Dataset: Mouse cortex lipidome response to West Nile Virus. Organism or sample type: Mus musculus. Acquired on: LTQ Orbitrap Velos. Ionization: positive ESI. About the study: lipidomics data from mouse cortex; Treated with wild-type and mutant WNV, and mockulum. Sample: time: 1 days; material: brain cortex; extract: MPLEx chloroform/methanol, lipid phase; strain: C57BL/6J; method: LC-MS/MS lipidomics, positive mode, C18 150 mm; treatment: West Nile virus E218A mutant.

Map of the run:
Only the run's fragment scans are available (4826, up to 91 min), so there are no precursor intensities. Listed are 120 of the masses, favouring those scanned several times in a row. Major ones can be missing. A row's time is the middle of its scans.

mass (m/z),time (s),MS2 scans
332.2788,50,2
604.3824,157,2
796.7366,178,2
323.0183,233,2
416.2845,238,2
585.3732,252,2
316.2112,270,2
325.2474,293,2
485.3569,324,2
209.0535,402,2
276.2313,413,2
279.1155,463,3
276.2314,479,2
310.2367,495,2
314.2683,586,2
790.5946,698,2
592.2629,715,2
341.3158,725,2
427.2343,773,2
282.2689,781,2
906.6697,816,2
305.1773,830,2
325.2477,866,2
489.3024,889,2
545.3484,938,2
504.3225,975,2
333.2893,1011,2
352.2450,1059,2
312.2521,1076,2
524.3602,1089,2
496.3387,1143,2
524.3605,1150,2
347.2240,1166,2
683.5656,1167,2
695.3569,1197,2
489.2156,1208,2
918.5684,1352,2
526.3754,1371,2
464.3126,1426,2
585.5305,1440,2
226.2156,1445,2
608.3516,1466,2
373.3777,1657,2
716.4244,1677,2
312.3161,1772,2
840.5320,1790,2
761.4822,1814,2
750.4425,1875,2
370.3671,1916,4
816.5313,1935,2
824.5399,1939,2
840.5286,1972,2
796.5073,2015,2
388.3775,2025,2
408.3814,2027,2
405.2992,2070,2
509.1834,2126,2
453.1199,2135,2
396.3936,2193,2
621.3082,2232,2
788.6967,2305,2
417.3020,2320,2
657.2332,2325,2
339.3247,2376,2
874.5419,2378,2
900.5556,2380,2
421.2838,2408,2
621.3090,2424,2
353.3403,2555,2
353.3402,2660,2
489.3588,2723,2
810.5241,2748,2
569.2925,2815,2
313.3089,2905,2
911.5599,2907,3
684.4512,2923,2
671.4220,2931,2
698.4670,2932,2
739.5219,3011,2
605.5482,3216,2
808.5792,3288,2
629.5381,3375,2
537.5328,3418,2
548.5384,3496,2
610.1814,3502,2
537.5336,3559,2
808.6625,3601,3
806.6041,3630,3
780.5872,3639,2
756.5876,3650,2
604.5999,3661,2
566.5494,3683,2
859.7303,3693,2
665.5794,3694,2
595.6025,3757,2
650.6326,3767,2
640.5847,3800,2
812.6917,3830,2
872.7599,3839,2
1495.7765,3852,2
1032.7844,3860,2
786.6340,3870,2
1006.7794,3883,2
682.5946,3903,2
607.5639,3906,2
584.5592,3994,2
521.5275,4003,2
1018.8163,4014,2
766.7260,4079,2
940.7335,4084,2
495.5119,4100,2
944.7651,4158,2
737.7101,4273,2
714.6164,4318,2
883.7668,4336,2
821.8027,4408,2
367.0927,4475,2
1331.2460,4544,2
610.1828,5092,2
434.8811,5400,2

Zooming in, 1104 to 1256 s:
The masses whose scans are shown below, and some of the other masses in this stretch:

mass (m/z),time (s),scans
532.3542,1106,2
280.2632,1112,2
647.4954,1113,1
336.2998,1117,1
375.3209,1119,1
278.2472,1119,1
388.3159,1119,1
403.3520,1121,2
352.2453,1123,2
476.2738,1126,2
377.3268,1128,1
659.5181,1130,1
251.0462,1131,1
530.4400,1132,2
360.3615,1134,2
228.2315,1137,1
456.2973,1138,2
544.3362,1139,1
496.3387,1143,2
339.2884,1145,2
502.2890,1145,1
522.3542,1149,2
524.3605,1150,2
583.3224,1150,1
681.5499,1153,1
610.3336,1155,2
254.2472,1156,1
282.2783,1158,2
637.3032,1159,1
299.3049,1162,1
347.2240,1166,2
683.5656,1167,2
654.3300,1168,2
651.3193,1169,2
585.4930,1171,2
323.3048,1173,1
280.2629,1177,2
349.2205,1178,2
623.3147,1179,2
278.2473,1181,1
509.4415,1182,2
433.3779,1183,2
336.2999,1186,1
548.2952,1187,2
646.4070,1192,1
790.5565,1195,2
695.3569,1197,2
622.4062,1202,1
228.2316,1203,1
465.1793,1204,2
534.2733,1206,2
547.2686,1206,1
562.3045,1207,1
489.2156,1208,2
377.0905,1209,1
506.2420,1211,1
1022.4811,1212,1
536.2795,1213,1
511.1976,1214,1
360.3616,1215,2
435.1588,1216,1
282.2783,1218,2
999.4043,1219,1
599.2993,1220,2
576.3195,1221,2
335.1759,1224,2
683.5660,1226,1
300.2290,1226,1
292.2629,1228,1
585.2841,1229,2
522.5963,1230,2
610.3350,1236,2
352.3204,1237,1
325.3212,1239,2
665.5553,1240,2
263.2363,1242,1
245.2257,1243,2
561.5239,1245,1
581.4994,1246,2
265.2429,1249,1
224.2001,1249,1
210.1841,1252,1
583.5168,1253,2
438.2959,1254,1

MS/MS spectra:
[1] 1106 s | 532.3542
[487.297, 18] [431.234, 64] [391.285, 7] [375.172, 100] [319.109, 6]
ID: Precursor loses C2H7N to 487.297. Ranked ion formulas (unconfirmed): C31H51NO4P+ 0.10.

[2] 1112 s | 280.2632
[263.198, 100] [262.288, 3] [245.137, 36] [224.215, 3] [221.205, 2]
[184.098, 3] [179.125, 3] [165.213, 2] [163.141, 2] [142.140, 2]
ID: The ion is C18H34NO+. A better scan would help confirm this. Some main peaks are unassigned, so the spectrum may be mixed.

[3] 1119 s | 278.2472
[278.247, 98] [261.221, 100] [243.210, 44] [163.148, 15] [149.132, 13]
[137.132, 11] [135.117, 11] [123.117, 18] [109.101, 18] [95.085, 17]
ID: The ion is C18H32NO+.
Peaks:
- 278.247 precursor
- 261.221 C18H29O+ loss of NH3
- 243.210 C18H27+ loss of H2O + NH3
- 163.148 C12H19+ loss of C6H13NO
- 149.132 C11H17+ loss of C7H15NO
- 137.132 C10H17+ loss of C8H15NO
- 135.117 C10H15+ loss of C8H17NO
- 123.117 C9H15+ loss of C9H17NO
- 109.101 C8H13+ loss of C10H19NO
- 95.085 C7H11+ loss of C11H21NO

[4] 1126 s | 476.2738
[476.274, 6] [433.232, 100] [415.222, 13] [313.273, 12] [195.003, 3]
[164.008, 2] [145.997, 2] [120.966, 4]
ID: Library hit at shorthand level: LPE 16:0 | C21H44NO7P | [M+Na]+. Compound class: lysophosphatidylethanolamine.
Peaks:
- 476.274 precursor
- 433.232 C19H39NaO7P+ loss of C2H5N
- 415.222 C19H37NaO6P+ loss of C2H7NO
- 313.273 C19H37O3+ loss of C2H7NNaO4P
- 195.003 C3H9NaO6P+
- 164.008 C2H8NNaO4P+
- 145.997 C2H6NNaO3P+

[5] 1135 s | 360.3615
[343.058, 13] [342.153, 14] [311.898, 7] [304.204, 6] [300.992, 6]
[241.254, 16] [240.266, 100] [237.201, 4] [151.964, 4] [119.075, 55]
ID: The ion is C25H46N+. A better scan would help confirm this.

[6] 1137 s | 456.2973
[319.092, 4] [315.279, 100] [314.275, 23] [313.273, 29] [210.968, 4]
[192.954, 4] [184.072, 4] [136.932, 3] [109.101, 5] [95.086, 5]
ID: Precursor loses C2H8NO4P to 315.279. Ranked ion formulas (unconfirmed): C23H43N3O4P+ 0.08.

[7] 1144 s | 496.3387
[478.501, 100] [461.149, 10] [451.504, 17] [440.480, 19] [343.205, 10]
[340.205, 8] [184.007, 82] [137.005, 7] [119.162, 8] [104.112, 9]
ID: Best ion formula, uncertain: C24H51NO7P+.

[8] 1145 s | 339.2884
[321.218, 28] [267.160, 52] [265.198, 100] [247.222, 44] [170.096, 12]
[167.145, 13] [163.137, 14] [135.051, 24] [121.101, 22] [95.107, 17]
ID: The ion is C21H39O3+. A better scan would help confirm this. Some main peaks are unassigned, so the spectrum may be mixed.

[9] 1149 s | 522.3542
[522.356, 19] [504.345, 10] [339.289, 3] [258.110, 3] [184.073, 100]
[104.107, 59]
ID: lysophosphatidylcholine; LPC 18:1; C26H52NO7P; [M+H]+.
Peaks:
- 522.356 precursor
- 504.345 C26H51NO6P+ loss of H2O
- 184.073 C5H15NO4P+
- 104.107 C5H14NO+

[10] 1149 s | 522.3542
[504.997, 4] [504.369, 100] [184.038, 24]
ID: Best ion formula, uncertain: C26H53NO7P+. Some main peaks are unassigned, so the spectrum may be mixed.

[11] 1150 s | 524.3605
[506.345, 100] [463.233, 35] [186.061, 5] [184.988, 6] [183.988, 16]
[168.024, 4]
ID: The ion is C26H53NO7P+. What was isolated is the M+2 isotope of that ion.

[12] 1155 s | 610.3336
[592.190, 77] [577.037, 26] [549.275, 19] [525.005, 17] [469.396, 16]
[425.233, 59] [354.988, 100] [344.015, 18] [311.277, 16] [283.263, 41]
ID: Likely siloxane background ion. A better scan would help confirm this.

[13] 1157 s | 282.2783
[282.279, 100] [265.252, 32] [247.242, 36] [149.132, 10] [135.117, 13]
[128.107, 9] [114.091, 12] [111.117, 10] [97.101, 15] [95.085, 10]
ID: Tentatively the lipid FA 18:1 amide (C18H35NO, [M+H]+).
Peaks:
- 282.279 precursor
- 265.252 C18H33O+ loss of NH3
- 247.242 C18H31+ loss of H2O + NH3
- 149.132 C11H17+
- 135.117 C10H15+
- 128.107 C7H14NO+ loss of C11H22
- 114.091 C6H12NO+ loss of C12H24
- 111.117 C8H15+ loss of C10H21NO
- 97.101 C7H13+ loss of C11H23NO
- 95.085 C7H11+ loss of C11H25NO

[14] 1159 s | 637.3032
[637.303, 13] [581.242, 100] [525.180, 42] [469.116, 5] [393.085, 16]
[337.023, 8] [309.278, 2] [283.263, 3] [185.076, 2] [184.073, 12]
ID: Precursor loses C4H8 to 581.242. Ranked ion formulas (unconfirmed): C28H46N4NaO11+ 0.09.

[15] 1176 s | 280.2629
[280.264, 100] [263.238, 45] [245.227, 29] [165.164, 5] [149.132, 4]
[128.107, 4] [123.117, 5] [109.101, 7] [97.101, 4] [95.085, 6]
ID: The ion is C18H34NO+. Likely class: Fatty Acyls.
Peaks:
- 280.264 precursor
- 263.238 C18H31O+ loss of NH3
- 245.227 C18H29+ loss of H2O + NH3
- 165.164 C12H21+ loss of C6H13NO
- 149.132 C11H17+ loss of C7H17NO
- 128.107 C7H14NO+ loss of C11H20
- 123.117 C9H15+ loss of C9H19NO
- 109.101 C8H13+ loss of C10H21NO
- 97.101 C7H13+ loss of C11H21NO
- 95.085 C7H11+ loss of C11H23NO

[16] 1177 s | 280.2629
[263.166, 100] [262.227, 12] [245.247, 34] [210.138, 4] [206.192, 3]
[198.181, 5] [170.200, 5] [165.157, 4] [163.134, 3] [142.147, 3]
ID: The ion is C18H34NO+. A better scan would help confirm this. Some main peaks are unassigned, so the spectrum may be mixed.

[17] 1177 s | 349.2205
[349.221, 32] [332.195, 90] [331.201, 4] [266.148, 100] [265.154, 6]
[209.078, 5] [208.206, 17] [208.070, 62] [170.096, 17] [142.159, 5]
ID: Precursor loses NH3 to 332.195. Fragments with one fitting formula: 142.159 C9H20N+. Ranked ion formulas (unconfirmed): C16H30N4NaO3+ 0.10.

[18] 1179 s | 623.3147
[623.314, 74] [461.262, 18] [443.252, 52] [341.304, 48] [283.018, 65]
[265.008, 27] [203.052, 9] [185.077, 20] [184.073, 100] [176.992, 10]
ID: Precursor loses C6H10O5 to 461.262, C6H12O6 to 443.252.

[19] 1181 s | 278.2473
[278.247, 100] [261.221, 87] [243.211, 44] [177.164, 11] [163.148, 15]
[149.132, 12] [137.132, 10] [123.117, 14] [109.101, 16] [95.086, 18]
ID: The ion is C18H32NO+.
Peaks:
- 278.247 precursor
- 261.221 C18H29O+ loss of NH3
- 243.211 C18H27+ loss of H2O + NH3
- 177.164 C13H21+ loss of C5H11NO
- 163.148 C12H19+ loss of C6H13NO
- 149.132 C11H17+ loss of C7H15NO
- 137.132 C10H17+ loss of C8H15NO
- 123.117 C9H15+ loss of C9H17NO
- 109.101 C8H13+ loss of C10H19NO
- 95.086 C7H11+ loss of C11H21NO

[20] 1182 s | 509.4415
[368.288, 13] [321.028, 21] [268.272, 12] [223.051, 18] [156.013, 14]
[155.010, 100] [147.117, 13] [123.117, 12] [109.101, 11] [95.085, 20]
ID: Fragments with one fitting formula: 147.117 C11H15+, 123.117 C9H15+, 109.101 C8H13+, 95.085 C7H11+.

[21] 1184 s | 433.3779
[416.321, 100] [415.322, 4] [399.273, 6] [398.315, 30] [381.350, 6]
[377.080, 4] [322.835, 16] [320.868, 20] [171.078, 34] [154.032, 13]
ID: Best ion formula, uncertain: C27H49N2O2+. A better scan would help confirm this. Some main peaks are unassigned, so the spectrum may be mixed.

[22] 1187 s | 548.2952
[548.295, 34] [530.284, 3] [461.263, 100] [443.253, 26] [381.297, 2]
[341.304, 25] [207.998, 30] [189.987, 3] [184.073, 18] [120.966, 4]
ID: Lipid LPS 18:0 (C24H48NO9P, [M+Na]+); chains and positions are not fixed.
Peaks:
- 548.295 precursor
- 461.263 C21H43NaO7P+ loss of C3H5NO2
- 443.253 C21H41NaO6P+ loss of C3H7NO3
- 341.304 C21H41O3+
- 207.998 C3H8NNaO6P+

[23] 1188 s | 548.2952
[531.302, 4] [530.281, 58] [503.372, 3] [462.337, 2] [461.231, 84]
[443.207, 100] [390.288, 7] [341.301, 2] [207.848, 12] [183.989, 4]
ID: The ion is C24H48NNaO9P+. A better scan would help confirm this.

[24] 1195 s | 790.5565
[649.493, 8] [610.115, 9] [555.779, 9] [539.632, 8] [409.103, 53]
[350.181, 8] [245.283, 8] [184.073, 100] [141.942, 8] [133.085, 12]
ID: Best ion formula, uncertain: C42H81NO10P+. Likely class: Glycerophospholipids.
Peaks:
- 649.493 C39H70O5P+
- 184.073 C5H15NO4P+

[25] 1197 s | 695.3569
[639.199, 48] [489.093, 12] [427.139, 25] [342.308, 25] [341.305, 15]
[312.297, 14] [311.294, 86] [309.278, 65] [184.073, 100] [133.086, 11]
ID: Fragments with one fitting formula: 133.086 C6H13O3+.

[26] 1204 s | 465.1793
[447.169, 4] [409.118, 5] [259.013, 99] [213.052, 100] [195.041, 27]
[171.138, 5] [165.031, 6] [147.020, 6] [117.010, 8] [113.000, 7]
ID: Fragments with one fitting formula: 171.138 C10H19O2+. Ranked ion formulas (unconfirmed): C20H35O8P2+ 0.39.

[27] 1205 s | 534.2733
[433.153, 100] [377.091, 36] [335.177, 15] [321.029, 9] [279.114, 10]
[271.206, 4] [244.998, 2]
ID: Best ion formula, uncertain: C34H36N3O3+. A better scan would help confirm this.
Peaks:
- 433.153 C28H21N2O3+ loss of C6H15N
- 377.091 C24H13N2O3+ loss of C10H23N
- 271.206 C19H27O+

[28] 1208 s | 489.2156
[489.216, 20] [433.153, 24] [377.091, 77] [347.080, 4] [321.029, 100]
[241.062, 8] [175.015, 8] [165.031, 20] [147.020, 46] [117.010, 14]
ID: Precursor loses C4H8 to 433.153. Ranked ion formulas (unconfirmed): C23H39O7P2+ 0.26.

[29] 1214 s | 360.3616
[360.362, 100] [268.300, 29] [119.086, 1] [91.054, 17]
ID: Cetalkonium, CCCCCCCCCCCCCCCC[N+](C)(C)Cc1ccccc1 or a close isomer (C25H46N, [M]+). Likely class: Benzene and substituted derivatives.
Structure candidates for C25H46N [M]+, most likely first:
- Cetalkonium, CCCCCCCCCCCCCCCC[N+](C)(C)Cc1ccccc1 0.48
- other 0.52
Peaks:
- 360.362 precursor
- 268.300 C18H38N+ loss of C7H8
- 119.086 C9H11+
- 91.054 C7H7+

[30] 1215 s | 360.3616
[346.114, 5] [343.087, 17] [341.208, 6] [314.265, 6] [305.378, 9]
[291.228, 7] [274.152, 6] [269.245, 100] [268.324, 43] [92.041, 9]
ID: The ion is C25H46N+. A better scan would help confirm this.

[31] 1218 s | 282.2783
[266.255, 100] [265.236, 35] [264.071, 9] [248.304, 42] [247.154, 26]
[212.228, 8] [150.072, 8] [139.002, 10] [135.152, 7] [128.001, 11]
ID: Best ion formula, uncertain: C18H36NO+. Some main peaks are unassigned, so the spectrum may be mixed.

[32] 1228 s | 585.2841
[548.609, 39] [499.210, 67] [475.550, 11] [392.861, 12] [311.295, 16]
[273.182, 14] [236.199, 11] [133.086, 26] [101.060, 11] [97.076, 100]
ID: Fragments with one fitting formula: 133.086 C6H13O3+, 101.060 C5H9O2+, 97.076 C5H9N2+.

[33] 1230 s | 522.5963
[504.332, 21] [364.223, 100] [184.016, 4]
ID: Best ion formula, uncertain: C36H76N+.

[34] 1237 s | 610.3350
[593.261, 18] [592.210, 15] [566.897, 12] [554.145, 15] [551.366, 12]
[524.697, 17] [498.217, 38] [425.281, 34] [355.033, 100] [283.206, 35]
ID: Likely siloxane background ion. A better scan would help confirm this.

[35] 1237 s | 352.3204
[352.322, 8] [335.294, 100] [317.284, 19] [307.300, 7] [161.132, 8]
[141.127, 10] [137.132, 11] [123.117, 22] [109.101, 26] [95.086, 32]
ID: The ion is C22H42NO2+.
Peaks:
- 352.322 precursor
- 335.294 C22H39O2+ loss of NH3
- 317.284 C22H37O+ loss of H2O + NH3
- 307.300 C21H39O+ loss of CH3NO
- 161.132 C12H17+
- 141.127 C9H17O+
- 137.132 C10H17+
- 123.117 C9H15+
- 109.101 C8H13+
- 95.086 C7H11+

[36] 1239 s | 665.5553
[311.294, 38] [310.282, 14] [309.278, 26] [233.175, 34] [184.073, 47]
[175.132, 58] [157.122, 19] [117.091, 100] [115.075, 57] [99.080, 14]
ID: Fragments with one fitting formula: 117.091 C6H13O2+, 115.075 C6H11O2+, 99.080 C6H11O+. Ranked ion formulas (unconfirmed): C37H77O9+ 0.25.

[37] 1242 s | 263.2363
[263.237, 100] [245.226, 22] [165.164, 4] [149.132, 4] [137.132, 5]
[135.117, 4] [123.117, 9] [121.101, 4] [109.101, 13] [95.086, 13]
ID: The ion is C18H31O+. Likely class: Fatty Acyls.
Peaks:
- 263.237 precursor
- 245.226 C18H29+ loss of H2O
- 165.164 C12H21+ loss of C6H10O
- 149.132 C11H17+ loss of C7H14O
- 137.132 C10H17+ loss of C8H14O
- 135.117 C10H15+ loss of C8H16O
- 123.117 C9H15+ loss of C9H16O
- 121.101 C9H13+ loss of C9H18O
- 109.101 C8H13+ loss of C10H18O
- 95.086 C7H11+ loss of C11H20O

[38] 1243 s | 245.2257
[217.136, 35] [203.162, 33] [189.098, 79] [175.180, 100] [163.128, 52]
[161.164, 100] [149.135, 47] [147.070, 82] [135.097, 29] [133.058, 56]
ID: The ion is C18H29+. A better scan would help confirm this. Some main peaks are unassigned, so the spectrum may be mixed.

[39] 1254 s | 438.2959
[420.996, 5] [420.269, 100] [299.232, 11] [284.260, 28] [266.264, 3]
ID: The ion is C21H45NO6P+. A better scan would help confirm this. Some main peaks are unassigned, so the spectrum may be mixed.

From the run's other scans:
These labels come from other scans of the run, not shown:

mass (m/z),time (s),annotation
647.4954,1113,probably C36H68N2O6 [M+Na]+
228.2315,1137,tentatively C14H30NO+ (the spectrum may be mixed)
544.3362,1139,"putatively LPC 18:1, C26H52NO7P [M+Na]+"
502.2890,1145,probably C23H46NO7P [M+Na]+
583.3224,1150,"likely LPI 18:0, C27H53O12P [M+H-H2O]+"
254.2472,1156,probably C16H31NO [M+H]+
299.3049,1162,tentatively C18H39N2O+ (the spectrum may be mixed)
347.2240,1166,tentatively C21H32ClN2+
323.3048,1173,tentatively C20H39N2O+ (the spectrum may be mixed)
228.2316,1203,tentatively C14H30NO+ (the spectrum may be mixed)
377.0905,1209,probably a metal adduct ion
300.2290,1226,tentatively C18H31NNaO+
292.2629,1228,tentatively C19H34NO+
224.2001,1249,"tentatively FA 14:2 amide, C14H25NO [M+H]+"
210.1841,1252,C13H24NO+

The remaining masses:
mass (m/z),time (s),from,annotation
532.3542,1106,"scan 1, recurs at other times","not assigned (perhaps background, or a peak's tail)"
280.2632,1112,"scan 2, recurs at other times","probably C18H34NO+ (the spectrum may be mixed) (perhaps background, or a peak's tail)"
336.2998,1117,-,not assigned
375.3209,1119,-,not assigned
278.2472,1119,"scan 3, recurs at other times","C18H32NO+ (perhaps background, or a peak's tail)"
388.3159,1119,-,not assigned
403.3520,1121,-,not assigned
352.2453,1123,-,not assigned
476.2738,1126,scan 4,"putatively LPE 16:0, C21H44NO7P [M+Na]+"
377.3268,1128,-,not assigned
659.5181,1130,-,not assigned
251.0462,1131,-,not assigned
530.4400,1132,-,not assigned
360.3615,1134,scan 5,probably C25H46N+
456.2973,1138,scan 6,not assigned
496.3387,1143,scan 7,tentatively C24H51NO7P+
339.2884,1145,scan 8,probably C21H39O3+ (the spectrum may be mixed)
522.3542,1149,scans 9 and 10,"LPC 18:1, C26H52NO7P [M+H]+"
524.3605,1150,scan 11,perhaps an isotope peak of C26H53NO7P+
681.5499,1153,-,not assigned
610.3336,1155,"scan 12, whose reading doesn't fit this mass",not assigned
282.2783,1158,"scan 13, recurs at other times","tentatively FA 18:1 amide, C18H35NO [M+H]+, usually a lab contaminant (perhaps background, or a peak's tail)"
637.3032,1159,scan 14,not assigned
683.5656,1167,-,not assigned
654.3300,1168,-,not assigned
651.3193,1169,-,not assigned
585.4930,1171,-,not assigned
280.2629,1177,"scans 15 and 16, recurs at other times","C18H34NO+ (perhaps background, or a peak's tail)"
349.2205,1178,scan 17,not assigned
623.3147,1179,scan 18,not assigned
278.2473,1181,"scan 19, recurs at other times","C18H32NO+ (perhaps background, or a peak's tail)"
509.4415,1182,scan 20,not assigned
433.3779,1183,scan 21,tentatively C27H49N2O2+ (the spectrum may be mixed)
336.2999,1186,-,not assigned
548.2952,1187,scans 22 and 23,"LPS 18:0, C24H48NO9P [M+Na]+"
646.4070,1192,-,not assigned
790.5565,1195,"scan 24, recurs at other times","tentatively C42H81NO10P+ (perhaps background, or a peak's tail)"
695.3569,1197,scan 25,not assigned
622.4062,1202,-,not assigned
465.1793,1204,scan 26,not assigned
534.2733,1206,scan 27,tentatively C34H36N3O3+
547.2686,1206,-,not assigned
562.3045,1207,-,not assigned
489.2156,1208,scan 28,not assigned
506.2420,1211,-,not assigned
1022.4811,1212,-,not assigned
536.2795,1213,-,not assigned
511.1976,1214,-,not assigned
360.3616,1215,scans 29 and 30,"Cetalkonium or an isomer, C25H46N [M]+, usually a lab contaminant"
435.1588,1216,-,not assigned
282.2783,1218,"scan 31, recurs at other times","tentatively C18H36NO+ (the spectrum may be mixed) (perhaps background, or a peak's tail)"
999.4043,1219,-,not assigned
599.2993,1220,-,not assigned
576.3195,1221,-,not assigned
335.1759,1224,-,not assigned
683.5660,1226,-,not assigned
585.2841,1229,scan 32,not assigned
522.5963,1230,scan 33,tentatively C36H76N+
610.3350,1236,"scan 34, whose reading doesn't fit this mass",not assigned
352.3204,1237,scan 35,C22H42NO2+
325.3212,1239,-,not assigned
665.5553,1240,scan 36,not assigned
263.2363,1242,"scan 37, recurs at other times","C18H31O+ (perhaps background, or a peak's tail)"
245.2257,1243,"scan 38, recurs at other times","probably C18H29+ (the spectrum may be mixed) (perhaps background, or a peak's tail)"
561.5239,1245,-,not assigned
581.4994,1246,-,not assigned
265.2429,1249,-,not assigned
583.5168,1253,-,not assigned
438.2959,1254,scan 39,probably C21H45NO6P+ (the spectrum may be mixed)